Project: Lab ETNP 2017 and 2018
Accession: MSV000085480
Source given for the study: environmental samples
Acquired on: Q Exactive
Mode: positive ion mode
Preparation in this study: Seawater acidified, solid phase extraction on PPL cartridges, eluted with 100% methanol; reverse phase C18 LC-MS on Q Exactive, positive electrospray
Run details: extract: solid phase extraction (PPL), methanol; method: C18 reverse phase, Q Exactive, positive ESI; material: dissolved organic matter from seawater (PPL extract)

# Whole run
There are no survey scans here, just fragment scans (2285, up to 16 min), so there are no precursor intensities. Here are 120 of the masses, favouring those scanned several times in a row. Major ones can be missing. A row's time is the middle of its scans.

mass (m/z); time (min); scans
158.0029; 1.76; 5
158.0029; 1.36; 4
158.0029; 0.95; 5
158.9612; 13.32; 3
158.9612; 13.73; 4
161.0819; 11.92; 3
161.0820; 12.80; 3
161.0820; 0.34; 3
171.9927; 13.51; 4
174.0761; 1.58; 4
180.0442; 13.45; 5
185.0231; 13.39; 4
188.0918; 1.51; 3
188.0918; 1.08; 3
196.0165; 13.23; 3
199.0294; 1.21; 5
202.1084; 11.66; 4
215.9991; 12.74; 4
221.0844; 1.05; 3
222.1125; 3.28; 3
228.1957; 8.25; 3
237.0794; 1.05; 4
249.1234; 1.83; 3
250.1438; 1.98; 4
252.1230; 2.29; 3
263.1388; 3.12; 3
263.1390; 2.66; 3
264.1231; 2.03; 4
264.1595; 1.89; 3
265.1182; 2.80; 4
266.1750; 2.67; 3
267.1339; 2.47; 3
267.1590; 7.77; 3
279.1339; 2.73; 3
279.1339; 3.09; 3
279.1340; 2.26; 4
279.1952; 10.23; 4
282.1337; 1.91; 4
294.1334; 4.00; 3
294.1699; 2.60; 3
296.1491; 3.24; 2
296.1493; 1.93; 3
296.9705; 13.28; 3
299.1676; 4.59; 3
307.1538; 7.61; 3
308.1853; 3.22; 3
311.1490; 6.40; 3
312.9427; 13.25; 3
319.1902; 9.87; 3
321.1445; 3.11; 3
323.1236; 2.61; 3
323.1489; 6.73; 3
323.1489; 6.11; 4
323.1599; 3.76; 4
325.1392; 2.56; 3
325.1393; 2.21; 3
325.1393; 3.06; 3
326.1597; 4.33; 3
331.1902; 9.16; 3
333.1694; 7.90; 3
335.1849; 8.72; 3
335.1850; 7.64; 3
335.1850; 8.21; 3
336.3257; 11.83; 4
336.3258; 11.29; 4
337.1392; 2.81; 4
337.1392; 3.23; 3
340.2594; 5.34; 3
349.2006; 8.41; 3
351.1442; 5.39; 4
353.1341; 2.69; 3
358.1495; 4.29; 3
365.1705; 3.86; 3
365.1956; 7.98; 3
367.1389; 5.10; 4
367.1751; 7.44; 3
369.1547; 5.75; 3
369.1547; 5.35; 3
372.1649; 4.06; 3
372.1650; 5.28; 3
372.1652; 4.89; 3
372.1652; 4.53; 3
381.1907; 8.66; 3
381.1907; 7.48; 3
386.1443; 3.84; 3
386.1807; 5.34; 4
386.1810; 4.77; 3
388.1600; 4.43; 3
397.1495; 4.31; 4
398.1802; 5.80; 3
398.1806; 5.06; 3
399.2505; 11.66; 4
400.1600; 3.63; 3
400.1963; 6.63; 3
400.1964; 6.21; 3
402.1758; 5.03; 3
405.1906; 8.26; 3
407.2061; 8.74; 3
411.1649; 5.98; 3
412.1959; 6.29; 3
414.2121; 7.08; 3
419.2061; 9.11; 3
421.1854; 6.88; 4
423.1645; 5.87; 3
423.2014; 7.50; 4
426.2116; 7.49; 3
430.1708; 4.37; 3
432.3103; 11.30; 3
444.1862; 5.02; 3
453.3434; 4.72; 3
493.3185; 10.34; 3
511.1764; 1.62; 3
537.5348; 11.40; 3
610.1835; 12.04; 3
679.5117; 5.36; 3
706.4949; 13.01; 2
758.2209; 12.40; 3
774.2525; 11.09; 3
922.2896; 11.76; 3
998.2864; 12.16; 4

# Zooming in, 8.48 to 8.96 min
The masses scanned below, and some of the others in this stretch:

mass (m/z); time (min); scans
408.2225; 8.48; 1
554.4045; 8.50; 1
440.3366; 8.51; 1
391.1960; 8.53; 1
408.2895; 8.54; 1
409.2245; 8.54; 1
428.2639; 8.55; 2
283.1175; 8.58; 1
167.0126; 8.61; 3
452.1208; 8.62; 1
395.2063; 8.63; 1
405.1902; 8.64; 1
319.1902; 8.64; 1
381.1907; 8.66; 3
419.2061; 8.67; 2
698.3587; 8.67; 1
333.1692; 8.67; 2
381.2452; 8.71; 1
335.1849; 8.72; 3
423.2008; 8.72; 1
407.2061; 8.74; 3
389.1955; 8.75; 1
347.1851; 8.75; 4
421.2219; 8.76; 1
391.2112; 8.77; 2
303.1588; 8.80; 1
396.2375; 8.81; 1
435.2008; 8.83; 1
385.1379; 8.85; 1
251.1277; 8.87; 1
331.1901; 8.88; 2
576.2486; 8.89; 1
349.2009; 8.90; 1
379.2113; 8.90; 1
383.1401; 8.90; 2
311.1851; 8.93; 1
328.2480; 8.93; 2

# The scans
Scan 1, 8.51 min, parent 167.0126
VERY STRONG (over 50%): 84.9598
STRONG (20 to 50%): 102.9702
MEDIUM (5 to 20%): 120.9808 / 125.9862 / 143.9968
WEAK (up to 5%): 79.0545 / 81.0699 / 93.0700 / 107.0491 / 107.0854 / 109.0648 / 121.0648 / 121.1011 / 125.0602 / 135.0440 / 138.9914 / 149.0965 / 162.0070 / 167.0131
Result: Likely inorganic or metal-containing ion.

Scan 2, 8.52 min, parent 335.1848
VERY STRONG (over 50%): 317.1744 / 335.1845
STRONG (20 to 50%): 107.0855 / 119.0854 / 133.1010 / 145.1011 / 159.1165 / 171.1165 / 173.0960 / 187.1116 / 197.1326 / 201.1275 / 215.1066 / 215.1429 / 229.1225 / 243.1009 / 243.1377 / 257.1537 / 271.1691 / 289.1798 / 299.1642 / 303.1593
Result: Ion formula C19H27O5+; adduct and structure open.
Annotated peaks: m/z 107.0855 C8H11+; m/z 119.0854 C9H11+; m/z 133.1010 C10H13+; m/z 145.1011 C11H13+ (loss of C8H14O5); m/z 159.1165 C12H15+ (loss of C7H12O5); m/z 171.1165 C13H15+ (loss of C6H12O5); m/z 173.0960 C12H13O+ (loss of C7H14O4); m/z 187.1116 C13H15O+ (loss of C6H12O4); m/z 197.1326 C15H17+ (loss of C4H10O5); m/z 201.1275 C14H17O+ (loss of C5H10O4); m/z 215.1066 C14H15O2+ (loss of C5H12O3); m/z 215.1429 C15H19O+ (loss of C4H8O4); m/z 229.1225 C15H17O2+ (loss of C4H10O3); m/z 243.1377 C16H19O2+ (loss of C3H8O3); m/z 257.1537 C17H21O2+ (loss of C2H6O3); m/z 271.1691 C18H23O2+ (loss of CH2O2 + H2O); m/z 289.1798 C18H25O3+ (loss of CH2O2); m/z 299.1642 C19H23O3+ (loss of 2 H2O); m/z 303.1593 C18H23O4+ (loss of CH4O); m/z 317.1744 C19H25O4+ (loss of H2O); m/z 335.1845 C19H27O5+ precursor

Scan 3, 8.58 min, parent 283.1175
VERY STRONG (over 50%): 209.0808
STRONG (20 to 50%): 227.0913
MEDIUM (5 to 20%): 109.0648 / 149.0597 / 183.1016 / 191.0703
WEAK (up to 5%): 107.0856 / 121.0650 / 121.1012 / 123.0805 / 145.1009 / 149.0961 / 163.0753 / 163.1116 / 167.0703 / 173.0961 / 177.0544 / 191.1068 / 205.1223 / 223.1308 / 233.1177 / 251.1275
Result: C14H19O6+; most likely C14H18O6 as [M+H]+. No structure assigned.
Annotated peaks: m/z 109.0648 C7H9O+ (loss of C7H10O5); m/z 149.0597 C9H9O2+ (loss of C5H10O4); m/z 183.1016 C10H15O3+ (loss of C4H4O3); m/z 191.0703 C11H11O3+ (loss of C3H8O3); m/z 191.1068 C12H15O2+ (loss of C2H4O4); m/z 209.0808 C11H13O4+ (loss of C3H6O2); m/z 227.0913 C11H15O5+ (loss of C3H4O)

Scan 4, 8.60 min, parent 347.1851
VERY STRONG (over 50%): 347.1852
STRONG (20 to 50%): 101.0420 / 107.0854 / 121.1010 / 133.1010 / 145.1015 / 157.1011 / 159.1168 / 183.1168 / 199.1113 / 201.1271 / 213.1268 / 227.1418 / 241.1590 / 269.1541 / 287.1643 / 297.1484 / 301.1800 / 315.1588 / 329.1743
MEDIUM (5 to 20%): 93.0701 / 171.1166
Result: Ion formula C20H27O5+; adduct and structure open.
Annotated peaks: m/z 93.0701 C7H9+; m/z 107.0854 C8H11+; m/z 121.1010 C9H13+; m/z 133.1010 C10H13+; m/z 145.1015 C11H13+; m/z 157.1011 C12H13+ (loss of C8H14O5); m/z 159.1168 C12H15+ (loss of C8H12O5); m/z 171.1166 C13H15+ (loss of C7H12O5); m/z 183.1168 C14H15+ (loss of C6H12O5); m/z 199.1113 C14H15O+ (loss of C6H12O4); m/z 201.1271 C14H17O+ (loss of C6H10O4); m/z 213.1268 C15H17O+ (loss of C5H10O4); m/z 241.1590 C17H21O+ (loss of C3H6O4); m/z 269.1541 C18H21O2+ (loss of C2H6O3); m/z 287.1643 C18H23O3+ (loss of C2H4O2); m/z 297.1484 C19H21O3+; m/z 301.1800 C19H25O3+ (loss of CH2O2); m/z 315.1588 C19H23O4+ (loss of CH4O); m/z 329.1743 C20H25O4+ (loss of H2O); m/z 347.1852 C20H27O5+ precursor

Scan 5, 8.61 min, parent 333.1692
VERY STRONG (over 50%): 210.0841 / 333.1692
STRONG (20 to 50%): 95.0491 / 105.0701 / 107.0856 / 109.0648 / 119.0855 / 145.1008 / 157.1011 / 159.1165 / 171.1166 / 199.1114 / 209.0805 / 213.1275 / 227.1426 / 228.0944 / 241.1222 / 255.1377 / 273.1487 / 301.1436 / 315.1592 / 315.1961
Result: Ion formula C19H25O5+; adduct and structure open. This scan alone may not settle the call.
Annotated peaks: m/z 95.0491 C6H7O+; m/z 105.0701 C8H9+; m/z 107.0856 C8H11+; m/z 109.0648 C7H9O+; m/z 119.0855 C9H11+; m/z 145.1008 C11H13+ (loss of C8H12O5); m/z 157.1011 C12H13+ (loss of C7H12O5); m/z 159.1165 C12H15+ (loss of C7H10O5); m/z 171.1166 C13H15+ (loss of C6H10O5); m/z 199.1114 C14H15O+ (loss of C5H10O4); m/z 209.0805 C11H13O4+ (loss of C8H12O); m/z 213.1275 C15H17O+ (loss of C4H8O4); m/z 227.1426 C16H19O+ (loss of C3H6O4); m/z 241.1222 C16H17O2+ (loss of C3H8O3); m/z 255.1377 C17H19O2+ (loss of C2H6O3); m/z 273.1487 C17H21O3+ (loss of C2H4O2); m/z 301.1436 C18H21O4+ (loss of CH4O); m/z 315.1592 C19H23O4+ (loss of H2O); m/z 333.1692 C19H25O5+ precursor

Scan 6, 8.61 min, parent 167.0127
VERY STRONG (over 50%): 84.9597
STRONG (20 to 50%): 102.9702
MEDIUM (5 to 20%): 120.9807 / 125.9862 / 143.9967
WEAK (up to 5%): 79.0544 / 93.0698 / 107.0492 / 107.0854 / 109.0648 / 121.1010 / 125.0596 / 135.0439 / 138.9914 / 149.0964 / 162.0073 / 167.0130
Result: Likely inorganic or metal-containing ion.

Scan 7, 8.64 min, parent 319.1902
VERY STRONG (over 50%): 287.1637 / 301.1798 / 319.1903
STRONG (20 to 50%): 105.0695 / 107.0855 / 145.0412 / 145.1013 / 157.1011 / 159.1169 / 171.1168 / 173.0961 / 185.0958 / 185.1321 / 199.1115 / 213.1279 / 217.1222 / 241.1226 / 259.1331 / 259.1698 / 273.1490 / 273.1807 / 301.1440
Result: Ion formula C19H27O4+; adduct and structure open.
Annotated peaks: m/z 105.0695 C8H9+; m/z 107.0855 C8H11+; m/z 145.1013 C11H13+ (loss of C8H14O4); m/z 157.1011 C12H13+ (loss of C7H14O4); m/z 159.1169 C12H15+ (loss of C7H12O4); m/z 171.1168 C13H15+ (loss of C6H12O4); m/z 173.0961 C12H13O+ (loss of C7H14O3); m/z 185.0958 C13H13O+ (loss of C6H14O3); m/z 185.1321 C14H17+ (loss of C5H10O4); m/z 199.1115 C14H15O+ (loss of C5H12O3); m/z 213.1279 C15H17O+ (loss of C4H10O3); m/z 217.1222 C14H17O2+ (loss of C5H10O2); m/z 241.1226 C16H17O2+; m/z 259.1331 C16H19O3+ (loss of C3H8O); m/z 259.1698 C17H23O2+ (loss of C2H4O2); m/z 273.1490 C17H21O3+ (loss of C2H6O); m/z 287.1637 C18H23O3+ (loss of CH4O); m/z 301.1798 C19H25O3+ (loss of H2O); m/z 319.1903 C19H27O4+ precursor

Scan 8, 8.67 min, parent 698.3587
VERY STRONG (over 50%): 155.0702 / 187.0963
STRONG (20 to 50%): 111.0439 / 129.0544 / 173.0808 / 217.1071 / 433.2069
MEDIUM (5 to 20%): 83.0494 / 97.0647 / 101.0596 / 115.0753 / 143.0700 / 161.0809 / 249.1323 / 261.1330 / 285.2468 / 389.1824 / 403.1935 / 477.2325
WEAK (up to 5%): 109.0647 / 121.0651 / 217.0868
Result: C31H56NO16+; most likely C31H52O16 as [M+NH4]+. No structure assigned. Likely class: Carboxylic acids and derivatives.
Annotated peaks: m/z 83.0494 C5H7O+; m/z 97.0647 C6H9O+; m/z 101.0596 C5H9O2+; m/z 109.0647 C7H9O+; m/z 111.0439 C6H7O2+; m/z 115.0753 C6H11O2+; m/z 129.0544 C6H9O3+; m/z 143.0700 C7H11O3+; m/z 155.0702 C8H11O3+; m/z 161.0809 C7H13O4+; m/z 173.0808 C8H13O4+; m/z 187.0963 C9H15O4+; m/z 217.0868 C13H13O3+; m/z 217.1071 C10H17O5+; m/z 249.1323 C11H21O6+; m/z 261.1330 C12H21O6+; m/z 433.2069 C20H33O10+; m/z 477.2325 C22H37O11+

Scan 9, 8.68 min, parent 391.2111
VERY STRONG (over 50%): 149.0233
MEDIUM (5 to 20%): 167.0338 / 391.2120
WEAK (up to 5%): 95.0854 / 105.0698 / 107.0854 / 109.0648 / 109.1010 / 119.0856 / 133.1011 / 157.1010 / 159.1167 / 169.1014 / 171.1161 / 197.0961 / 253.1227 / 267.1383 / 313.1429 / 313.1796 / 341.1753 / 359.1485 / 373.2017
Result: Ion formula C22H31O6+; adduct and structure open.
Annotated peaks: m/z 149.0233 C8H5O3+; m/z 167.0338 C8H7O4+; m/z 313.1796 C20H25O3+ (loss of C2H6O3); m/z 391.2120 C22H31O6+ precursor

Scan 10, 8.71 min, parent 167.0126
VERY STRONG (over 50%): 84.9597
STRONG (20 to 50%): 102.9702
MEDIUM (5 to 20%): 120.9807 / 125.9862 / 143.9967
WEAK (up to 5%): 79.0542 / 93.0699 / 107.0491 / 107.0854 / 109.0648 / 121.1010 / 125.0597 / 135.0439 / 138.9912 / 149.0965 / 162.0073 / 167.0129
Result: Likely inorganic or metal-containing ion.

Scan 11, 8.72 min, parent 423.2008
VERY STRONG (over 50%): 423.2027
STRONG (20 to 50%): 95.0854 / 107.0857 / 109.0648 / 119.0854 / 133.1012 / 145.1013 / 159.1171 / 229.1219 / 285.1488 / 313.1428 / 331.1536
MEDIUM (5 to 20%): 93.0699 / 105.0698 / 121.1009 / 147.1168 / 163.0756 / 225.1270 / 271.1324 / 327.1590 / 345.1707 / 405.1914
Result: C22H31O8+; most likely C22H30O8 as [M+H]+. No structure assigned.
Annotated peaks: m/z 93.0699 C7H9+; m/z 95.0854 C7H11+; m/z 105.0698 C8H9+; m/z 107.0857 C8H11+; m/z 109.0648 C7H9O+; m/z 119.0854 C9H11+; m/z 121.1009 C9H13+; m/z 133.1012 C10H13+; m/z 145.1013 C11H13+; m/z 147.1168 C11H15+; m/z 159.1171 C12H15+; m/z 163.0756 C10H11O2+; m/z 225.1270 C16H17O+ (loss of C6H14O7); m/z 229.1219 C15H17O2+ (loss of C7H14O6); m/z 271.1324 C17H19O3+ (loss of C5H12O5); m/z 285.1488 C18H21O3+ (loss of C4H10O5); m/z 313.1428 C19H21O4+; m/z 327.1590 C20H23O4+; m/z 331.1536 C19H23O5+ (loss of C3H8O3); m/z 405.1914 C22H29O7+ (loss of H2O); m/z 423.2027 C22H31O8+ precursor

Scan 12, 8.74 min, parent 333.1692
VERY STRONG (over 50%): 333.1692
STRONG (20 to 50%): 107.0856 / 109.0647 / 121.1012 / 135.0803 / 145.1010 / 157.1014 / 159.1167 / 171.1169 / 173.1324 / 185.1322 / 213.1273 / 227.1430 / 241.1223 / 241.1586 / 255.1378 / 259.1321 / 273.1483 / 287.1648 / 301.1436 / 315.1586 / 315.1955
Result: Ion formula C19H25O5+; adduct and structure open.
Annotated peaks: m/z 107.0856 C8H11+; m/z 109.0647 C7H9O+; m/z 121.1012 C9H13+; m/z 135.0803 C9H11O+ (loss of C10H14O4); m/z 145.1010 C11H13+ (loss of C8H12O5); m/z 157.1014 C12H13+ (loss of C7H12O5); m/z 159.1167 C12H15+ (loss of C7H10O5); m/z 171.1169 C13H15+ (loss of C6H10O5); m/z 173.1324 C13H17+ (loss of C6H8O5); m/z 185.1322 C14H17+ (loss of C5H8O5); m/z 213.1273 C15H17O+ (loss of C4H8O4); m/z 227.1430 C16H19O+ (loss of C3H6O4); m/z 241.1223 C16H17O2+ (loss of C3H8O3); m/z 241.1586 C17H21O+ (loss of C2H4O4); m/z 255.1378 C17H19O2+ (loss of C2H6O3); m/z 259.1321 C16H19O3+ (loss of C3H6O2); m/z 273.1483 C17H21O3+ (loss of C2H4O2); m/z 287.1648 C18H23O3+ (loss of CH2O2); m/z 301.1436 C18H21O4+ (loss of CH4O); m/z 315.1586 C19H23O4+ (loss of H2O); m/z 333.1692 C19H25O5+ precursor

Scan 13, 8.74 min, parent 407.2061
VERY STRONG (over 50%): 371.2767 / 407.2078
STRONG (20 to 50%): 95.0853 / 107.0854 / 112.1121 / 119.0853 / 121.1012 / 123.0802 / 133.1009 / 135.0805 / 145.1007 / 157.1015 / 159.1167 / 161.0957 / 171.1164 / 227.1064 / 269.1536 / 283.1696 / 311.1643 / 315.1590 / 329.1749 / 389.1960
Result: C22H31O7+; most likely C22H30O7 as [M+H]+. No structure assigned. Likely class: Prenol lipids.
Annotated peaks: m/z 95.0853 C7H11+; m/z 107.0854 C8H11+; m/z 119.0853 C9H11+; m/z 121.1012 C9H13+; m/z 123.0802 C8H11O+; m/z 133.1009 C10H13+; m/z 135.0805 C9H11O+; m/z 145.1007 C11H13+; m/z 157.1015 C12H13+; m/z 159.1167 C12H15+; m/z 161.0957 C11H13O+; m/z 171.1164 C13H15+; m/z 227.1064 C15H15O2+ (loss of C7H16O5); m/z 269.1536 C18H21O2+ (loss of C4H10O5); m/z 283.1696 C19H23O2+ (loss of C3H8O5); m/z 311.1643 C20H23O3+; m/z 315.1590 C19H23O4+ (loss of C3H8O3); m/z 329.1749 C20H25O4+ (loss of C2H6O3); m/z 389.1960 C22H29O6+ (loss of H2O); m/z 407.2078 C22H31O7+ precursor

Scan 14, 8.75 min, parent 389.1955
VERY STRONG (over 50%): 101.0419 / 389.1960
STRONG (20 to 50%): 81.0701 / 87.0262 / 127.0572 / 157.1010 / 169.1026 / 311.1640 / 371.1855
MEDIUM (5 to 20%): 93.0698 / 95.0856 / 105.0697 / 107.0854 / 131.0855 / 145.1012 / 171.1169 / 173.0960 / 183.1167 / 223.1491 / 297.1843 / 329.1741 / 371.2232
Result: Elutes with scan 13, and together they fit one molecule, C22H30O7, as [M+H]+ there and [M+H-H2O]+ here. That would make the ion C22H29O6+.
Annotated peaks: m/z 81.0701 C6H9+; m/z 93.0698 C7H9+; m/z 95.0856 C7H11+; m/z 105.0697 C8H9+; m/z 107.0854 C8H11+; m/z 131.0855 C10H11+; m/z 145.1012 C11H13+; m/z 157.1010 C12H13+; m/z 171.1169 C13H15+; m/z 173.0960 C12H13O+; m/z 183.1167 C14H15+; m/z 223.1491 C17H19+ (loss of C5H10O6); m/z 297.1843 C20H25O2+ (loss of C2H4O4); m/z 311.1640 C20H23O3+ (loss of C2H6O3); m/z 329.1741 C20H25O4+ (loss of C2H4O2); m/z 371.1855 C22H27O5+ (loss of H2O); m/z 389.1960 C22H29O6+ precursor

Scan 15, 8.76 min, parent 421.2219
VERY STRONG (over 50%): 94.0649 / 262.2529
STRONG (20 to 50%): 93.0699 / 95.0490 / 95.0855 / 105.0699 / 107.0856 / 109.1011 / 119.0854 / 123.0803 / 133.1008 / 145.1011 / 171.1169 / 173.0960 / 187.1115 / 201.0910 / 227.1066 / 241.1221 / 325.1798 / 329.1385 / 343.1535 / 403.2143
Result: Ion formula C23H33O7+; adduct and structure open. This scan alone may not settle the call.
Annotated peaks: m/z 93.0699 C7H9+; m/z 95.0490 C6H7O+; m/z 95.0855 C7H11+; m/z 105.0699 C8H9+; m/z 107.0856 C8H11+; m/z 109.1011 C8H13+; m/z 119.0854 C9H11+; m/z 123.0803 C8H11O+; m/z 133.1008 C10H13+; m/z 145.1011 C11H13+; m/z 171.1169 C13H15+; m/z 173.0960 C12H13O+; m/z 187.1115 C13H15O+; m/z 201.0910 C13H13O2+; m/z 227.1066 C15H15O2+ (loss of C8H18O5); m/z 241.1221 C16H17O2+ (loss of C7H16O5); m/z 325.1798 C21H25O3+; m/z 343.1535 C20H23O5+

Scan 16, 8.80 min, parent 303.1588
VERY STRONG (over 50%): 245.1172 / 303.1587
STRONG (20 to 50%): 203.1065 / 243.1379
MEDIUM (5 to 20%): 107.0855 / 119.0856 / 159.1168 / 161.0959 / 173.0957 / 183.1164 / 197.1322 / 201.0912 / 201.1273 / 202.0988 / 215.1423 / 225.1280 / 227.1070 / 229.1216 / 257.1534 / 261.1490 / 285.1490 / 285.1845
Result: Ion formula C18H23O4+; adduct and structure open.
Annotated peaks: m/z 107.0855 C8H11+ (loss of C10H12O4); m/z 119.0856 C9H11+ (loss of C9H12O4); m/z 159.1168 C12H15+ (loss of C6H8O4); m/z 161.0959 C11H13O+ (loss of C7H10O3); m/z 173.0957 C12H13O+ (loss of C6H10O3); m/z 183.1164 C14H15+ (loss of C4H8O4); m/z 197.1322 C15H17+ (loss of C3H6O4); m/z 201.0912 C13H13O2+ (loss of C5H10O2); m/z 201.1273 C14H17O+ (loss of C4H6O3); m/z 202.0988 C13H14O2+•; m/z 203.1065 C13H15O2+ (loss of C5H8O2); m/z 215.1423 C15H19O+ (loss of C3H4O3); m/z 225.1280 C16H17O+ (loss of C2H6O3); m/z 227.1070 C15H15O2+ (loss of C3H8O2); m/z 229.1216 C15H17O2+ (loss of C3H6O2); m/z 243.1379 C16H19O2+ (loss of C2H4O2); m/z 245.1172 C15H17O3+ (loss of C3H6O); m/z 257.1534 C17H21O2+ (loss of CH2O2); m/z 261.1490 C16H21O3+ (loss of C2H2O); m/z 285.1490 C18H21O3+ (loss of H2O); m/z 303.1587 C18H23O4+ precursor

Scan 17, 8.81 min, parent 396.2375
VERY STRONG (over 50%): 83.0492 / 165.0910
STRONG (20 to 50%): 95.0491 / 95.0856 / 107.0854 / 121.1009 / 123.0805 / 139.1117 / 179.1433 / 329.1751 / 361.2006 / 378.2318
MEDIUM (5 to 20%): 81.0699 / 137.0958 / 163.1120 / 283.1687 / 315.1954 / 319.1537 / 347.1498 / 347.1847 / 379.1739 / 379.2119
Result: Ion formula C21H34NO6+; adduct and structure open.
Annotated peaks: m/z 81.0699 C6H9+; m/z 83.0492 C5H7O+; m/z 95.0491 C6H7O+; m/z 95.0856 C7H11+; m/z 107.0854 C8H11+; m/z 121.1009 C9H13+; m/z 123.0805 C8H11O+; m/z 137.0958 C9H13O+; m/z 139.1117 C9H15O+; m/z 163.1120 C11H15O+; m/z 165.0910 C10H13O2+; m/z 179.1433 C12H19O+; m/z 283.1687 C19H23O2+; m/z 315.1954 C20H27O3+; m/z 319.1537 C18H23O5+; m/z 329.1751 C20H25O4+; m/z 347.1847 C20H27O5+; m/z 361.2006 C21H29O5+ (loss of H2O + NH3); m/z 379.2119 C21H31O6+ (loss of NH3)

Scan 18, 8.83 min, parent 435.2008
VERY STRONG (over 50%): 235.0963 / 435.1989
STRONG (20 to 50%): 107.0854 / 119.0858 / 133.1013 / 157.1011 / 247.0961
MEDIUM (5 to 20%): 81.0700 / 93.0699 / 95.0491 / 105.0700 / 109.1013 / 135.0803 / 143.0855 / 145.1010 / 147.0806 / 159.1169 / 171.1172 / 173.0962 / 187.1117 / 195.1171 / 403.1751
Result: Tentative composition C23H31O8+.
Annotated peaks: m/z 81.0700 C6H9+; m/z 93.0699 C7H9+; m/z 95.0491 C6H7O+; m/z 105.0700 C8H9+; m/z 107.0854 C8H11+; m/z 109.1013 C8H13+; m/z 119.0858 C9H11+; m/z 133.1013 C10H13+; m/z 135.0803 C9H11O+; m/z 143.0855 C11H11+; m/z 145.1010 C11H13+; m/z 147.0806 C10H11O+; m/z 157.1011 C12H13+; m/z 159.1169 C12H15+; m/z 171.1172 C13H15+; m/z 173.0962 C12H13O+; m/z 187.1117 C13H15O+; m/z 195.1171 C15H15+; m/z 235.0963 C13H15O4+; m/z 247.0961 C14H15O4+ (loss of C9H16O4); m/z 403.1751 C22H27O7+ (loss of CH4O); m/z 435.1989 C23H31O8+ precursor

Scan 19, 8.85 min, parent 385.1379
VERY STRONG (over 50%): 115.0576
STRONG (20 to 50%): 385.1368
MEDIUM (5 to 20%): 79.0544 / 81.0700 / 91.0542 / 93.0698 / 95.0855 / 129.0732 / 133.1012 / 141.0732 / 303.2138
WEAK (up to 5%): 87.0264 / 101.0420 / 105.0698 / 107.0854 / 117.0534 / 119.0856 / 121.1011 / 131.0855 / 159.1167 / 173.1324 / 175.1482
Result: Small ions: 133.1012 C10H13+, 95.0855 C7H11+, 93.0698 C7H9+, 91.0542 C7H7+, 81.0700 C6H9+, 79.0544 C6H7+.

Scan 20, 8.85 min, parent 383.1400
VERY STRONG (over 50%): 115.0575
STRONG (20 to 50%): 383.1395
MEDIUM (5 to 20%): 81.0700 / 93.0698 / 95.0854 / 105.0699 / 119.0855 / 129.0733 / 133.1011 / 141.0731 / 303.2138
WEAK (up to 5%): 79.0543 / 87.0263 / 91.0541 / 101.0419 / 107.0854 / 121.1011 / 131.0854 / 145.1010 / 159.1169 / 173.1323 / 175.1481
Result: Small ions: 133.1011 C10H13+, 119.0855 C9H11+, 105.0699 C8H9+, 95.0854 C7H11+, 93.0698 C7H9+, 81.0700 C6H9+. Tentative formulas, best first: C20H32BrS+, score 0.08.

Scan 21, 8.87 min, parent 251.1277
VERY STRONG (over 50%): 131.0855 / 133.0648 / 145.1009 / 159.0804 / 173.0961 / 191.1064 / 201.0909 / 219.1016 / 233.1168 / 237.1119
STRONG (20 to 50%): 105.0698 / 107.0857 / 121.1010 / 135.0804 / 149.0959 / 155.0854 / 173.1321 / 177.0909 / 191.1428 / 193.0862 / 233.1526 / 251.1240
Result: Ion formula C14H19O4+; adduct and structure open.
Annotated peaks: m/z 105.0698 C8H9+ (loss of C6H10O4); m/z 107.0857 C8H11+ (loss of C6H8O4); m/z 121.1010 C9H13+ (loss of C5H6O4); m/z 131.0855 C10H11+ (loss of C4H8O4); m/z 133.0648 C9H9O+ (loss of C5H10O3); m/z 135.0804 C9H11O+ (loss of C5H8O3); m/z 145.1009 C11H13+ (loss of C3H6O4); m/z 149.0959 C10H13O+ (loss of C4H6O3); m/z 155.0854 C12H11+; m/z 159.0804 C11H11O+ (loss of C3H8O3); m/z 173.0961 C12H13O+ (loss of C2H6O3); m/z 173.1321 C13H17+ (loss of CH2O4); m/z 177.0909 C11H13O2+ (loss of C3H6O2); m/z 191.1064 C12H15O2+ (loss of C2H4O2); m/z 193.0862 C11H13O3+ (loss of C3H6O); m/z 201.0909 C13H13O2+; m/z 219.1016 C13H15O3+ (loss of CH4O); m/z 233.1168 C14H17O3+ (loss of H2O); m/z 237.1119 C13H17O4+ (loss of CH2)
Possible structures for C14H18O4 [M+H]+ (probability): C=C(C)C1CC2OC(=O)C3(C(=O)OC)C(C1)C23C: 6%; COC(=O)C1=CC2CC(C)(C)CC23C(=O)OCC13: 4%; none of these: 90%

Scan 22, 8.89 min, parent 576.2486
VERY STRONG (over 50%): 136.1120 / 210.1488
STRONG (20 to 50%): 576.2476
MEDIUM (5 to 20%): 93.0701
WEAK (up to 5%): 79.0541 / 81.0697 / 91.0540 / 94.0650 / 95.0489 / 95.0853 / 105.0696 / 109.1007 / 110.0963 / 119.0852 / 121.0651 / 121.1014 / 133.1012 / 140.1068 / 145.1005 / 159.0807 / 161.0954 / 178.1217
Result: Small ions: 136.1120 C9H14N+, 93.0701 C7H9+. Tentative formulas, best first: C35H34N3O5+, score 0.44.

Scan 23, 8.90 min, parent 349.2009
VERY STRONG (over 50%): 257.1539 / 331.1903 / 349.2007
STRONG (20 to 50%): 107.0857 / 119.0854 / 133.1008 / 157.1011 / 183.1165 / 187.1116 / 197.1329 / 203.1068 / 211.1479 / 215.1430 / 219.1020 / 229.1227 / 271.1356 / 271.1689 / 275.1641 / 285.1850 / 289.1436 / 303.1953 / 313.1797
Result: C20H29O5+; most likely C20H28O5 as [M+H]+. No structure assigned.
Annotated peaks: m/z 107.0857 C8H11+; m/z 119.0854 C9H11+; m/z 133.1008 C10H13+; m/z 157.1011 C12H13+ (loss of C8H16O5); m/z 183.1165 C14H15+ (loss of C6H14O5); m/z 187.1116 C13H15O+ (loss of C7H14O4); m/z 197.1329 C15H17+ (loss of C5H12O5); m/z 203.1068 C13H15O2+ (loss of C7H14O3); m/z 211.1479 C16H19+ (loss of C4H10O5); m/z 215.1430 C15H19O+ (loss of C5H10O4); m/z 219.1020 C13H15O3+ (loss of C7H14O2); m/z 229.1227 C15H17O2+ (loss of C5H12O3); m/z 257.1539 C17H21O2+ (loss of C3H8O3); m/z 271.1689 C18H23O2+ (loss of C2H6O3); m/z 275.1641 C17H23O3+ (loss of C3H6O2); m/z 285.1850 C19H25O2+ (loss of CH2O2 + H2O); m/z 289.1436 C17H21O4+ (loss of C3H8O); m/z 303.1953 C19H27O3+ (loss of CH2O2); m/z 313.1797 C20H25O3+ (loss of 2 H2O); m/z 331.1903 C20H27O4+ (loss of H2O); m/z 349.2007 C20H29O5+ precursor

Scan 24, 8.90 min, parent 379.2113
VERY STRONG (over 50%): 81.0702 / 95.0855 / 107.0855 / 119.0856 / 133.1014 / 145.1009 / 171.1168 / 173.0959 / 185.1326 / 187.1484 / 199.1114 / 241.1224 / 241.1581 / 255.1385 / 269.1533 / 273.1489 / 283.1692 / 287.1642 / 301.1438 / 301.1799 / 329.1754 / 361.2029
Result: C21H31O6+; most likely C21H30O6 as [M+H]+. No structure assigned.
Annotated peaks: m/z 81.0702 C6H9+; m/z 95.0855 C7H11+; m/z 107.0855 C8H11+; m/z 119.0856 C9H11+; m/z 133.1014 C10H13+; m/z 145.1009 C11H13+; m/z 171.1168 C13H15+; m/z 173.0959 C12H13O+; m/z 185.1326 C14H17+ (loss of C7H14O6); m/z 187.1484 C14H19+ (loss of C7H12O6); m/z 199.1114 C14H15O+ (loss of C7H16O5); m/z 241.1581 C17H21O+ (loss of C4H10O5); m/z 269.1533 C18H21O2+; m/z 273.1489 C17H21O3+ (loss of C4H10O3); m/z 283.1692 C19H23O2+; m/z 287.1642 C18H23O3+ (loss of C3H8O3); m/z 301.1438 C18H21O4+; m/z 301.1799 C19H25O3+ (loss of C2H6O3); m/z 329.1754 C20H25O4+

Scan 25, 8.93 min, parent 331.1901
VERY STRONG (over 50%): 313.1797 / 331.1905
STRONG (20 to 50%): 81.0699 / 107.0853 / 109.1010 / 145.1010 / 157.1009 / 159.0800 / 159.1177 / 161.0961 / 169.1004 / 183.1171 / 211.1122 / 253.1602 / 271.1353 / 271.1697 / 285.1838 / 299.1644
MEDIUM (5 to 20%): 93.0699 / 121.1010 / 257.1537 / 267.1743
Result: Comes out with scan 23, and the two masses fit one molecule, C20H28O5, as [M+H]+ there and [M+H-H2O]+ here. That would make the ion C20H27O4+.
Annotated peaks: m/z 81.0699 C6H9+; m/z 93.0699 C7H9+; m/z 107.0853 C8H11+; m/z 109.1010 C8H13+; m/z 121.1010 C9H13+; m/z 145.1010 C11H13+ (loss of C9H14O4); m/z 157.1009 C12H13+ (loss of C8H14O4); m/z 159.0800 C11H11O+ (loss of C9H16O3); m/z 159.1177 C12H15+ (loss of C8H12O4); m/z 161.0961 C11H13O+ (loss of C9H14O3); m/z 169.1004 C13H13+ (loss of C7H14O4); m/z 183.1171 C14H15+ (loss of C6H12O4); m/z 211.1122 C15H15O+ (loss of C5H12O3); m/z 257.1537 C17H21O2+ (loss of C3H6O2); m/z 267.1743 C19H23O+ (loss of CH2O2 + H2O); m/z 271.1697 C18H23O2+ (loss of C2H4O2); m/z 299.1644 C19H23O3+ (loss of CH4O); m/z 313.1797 C20H25O3+ (loss of H2O); m/z 331.1905 C20H27O4+ precursor

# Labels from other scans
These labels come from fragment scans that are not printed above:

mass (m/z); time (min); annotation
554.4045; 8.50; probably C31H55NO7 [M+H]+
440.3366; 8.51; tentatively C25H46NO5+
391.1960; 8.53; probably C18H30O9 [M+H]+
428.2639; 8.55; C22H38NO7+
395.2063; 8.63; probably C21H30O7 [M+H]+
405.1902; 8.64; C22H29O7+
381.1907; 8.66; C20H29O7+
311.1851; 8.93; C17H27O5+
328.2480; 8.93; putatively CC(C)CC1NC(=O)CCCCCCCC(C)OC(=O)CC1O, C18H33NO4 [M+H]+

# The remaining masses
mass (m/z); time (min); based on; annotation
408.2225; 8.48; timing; probably [M+NH4]+ of the molecule that gives 391.1960 (C18H30O9)
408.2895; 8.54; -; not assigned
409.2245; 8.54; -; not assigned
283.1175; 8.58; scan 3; probably C14H18O6 [M+H]+
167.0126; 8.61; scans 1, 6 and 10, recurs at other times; probably an inorganic or metal-containing ion (perhaps background, or a peak's tail)
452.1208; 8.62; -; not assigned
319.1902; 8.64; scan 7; C19H27O4+
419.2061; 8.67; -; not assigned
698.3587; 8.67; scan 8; probably C31H52O16 [M+NH4]+
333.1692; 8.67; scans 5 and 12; probably C19H25O5+
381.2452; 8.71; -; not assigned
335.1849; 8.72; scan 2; C19H27O5+
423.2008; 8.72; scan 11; probably C22H30O8 [M+H]+
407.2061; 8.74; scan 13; probably C22H30O7 [M+H]+
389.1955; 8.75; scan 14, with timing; probably [M+H-H2O]+ of the molecule that gives 407.2061 (C22H30O7)
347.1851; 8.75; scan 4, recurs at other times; C20H27O5+ (perhaps background, or a peak's tail)
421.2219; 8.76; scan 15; probably C23H33O7+
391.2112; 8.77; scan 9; C22H31O6+
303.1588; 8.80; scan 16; C18H23O4+
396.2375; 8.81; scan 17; C21H34NO6+
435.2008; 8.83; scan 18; tentatively C23H31O8+
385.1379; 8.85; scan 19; not assigned
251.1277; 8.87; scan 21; C14H19O4+
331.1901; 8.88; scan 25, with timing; probably [M+H-H2O]+ of the molecule that gives 349.2009 (C20H28O5)
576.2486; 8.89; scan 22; not assigned
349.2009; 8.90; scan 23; probably C20H28O5 [M+H]+
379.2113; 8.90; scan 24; probably C21H30O6 [M+H]+
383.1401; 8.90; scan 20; not assigned

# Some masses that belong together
- At 8.53 min, 2 masses probably come from one molecule, C18H30O9: 391.1960 [M+H]+ and 408.2225 [M+NH4]+.
- At 8.74 min, 2 masses probably come from one molecule, C22H30O7: 407.2061 [M+H]+ and 389.1955 [M+H-H2O]+.
- At 8.90 min, 2 masses probably come from one molecule, C20H28O5: 349.2009 [M+H]+ and 331.1901 [M+H-H2O]+.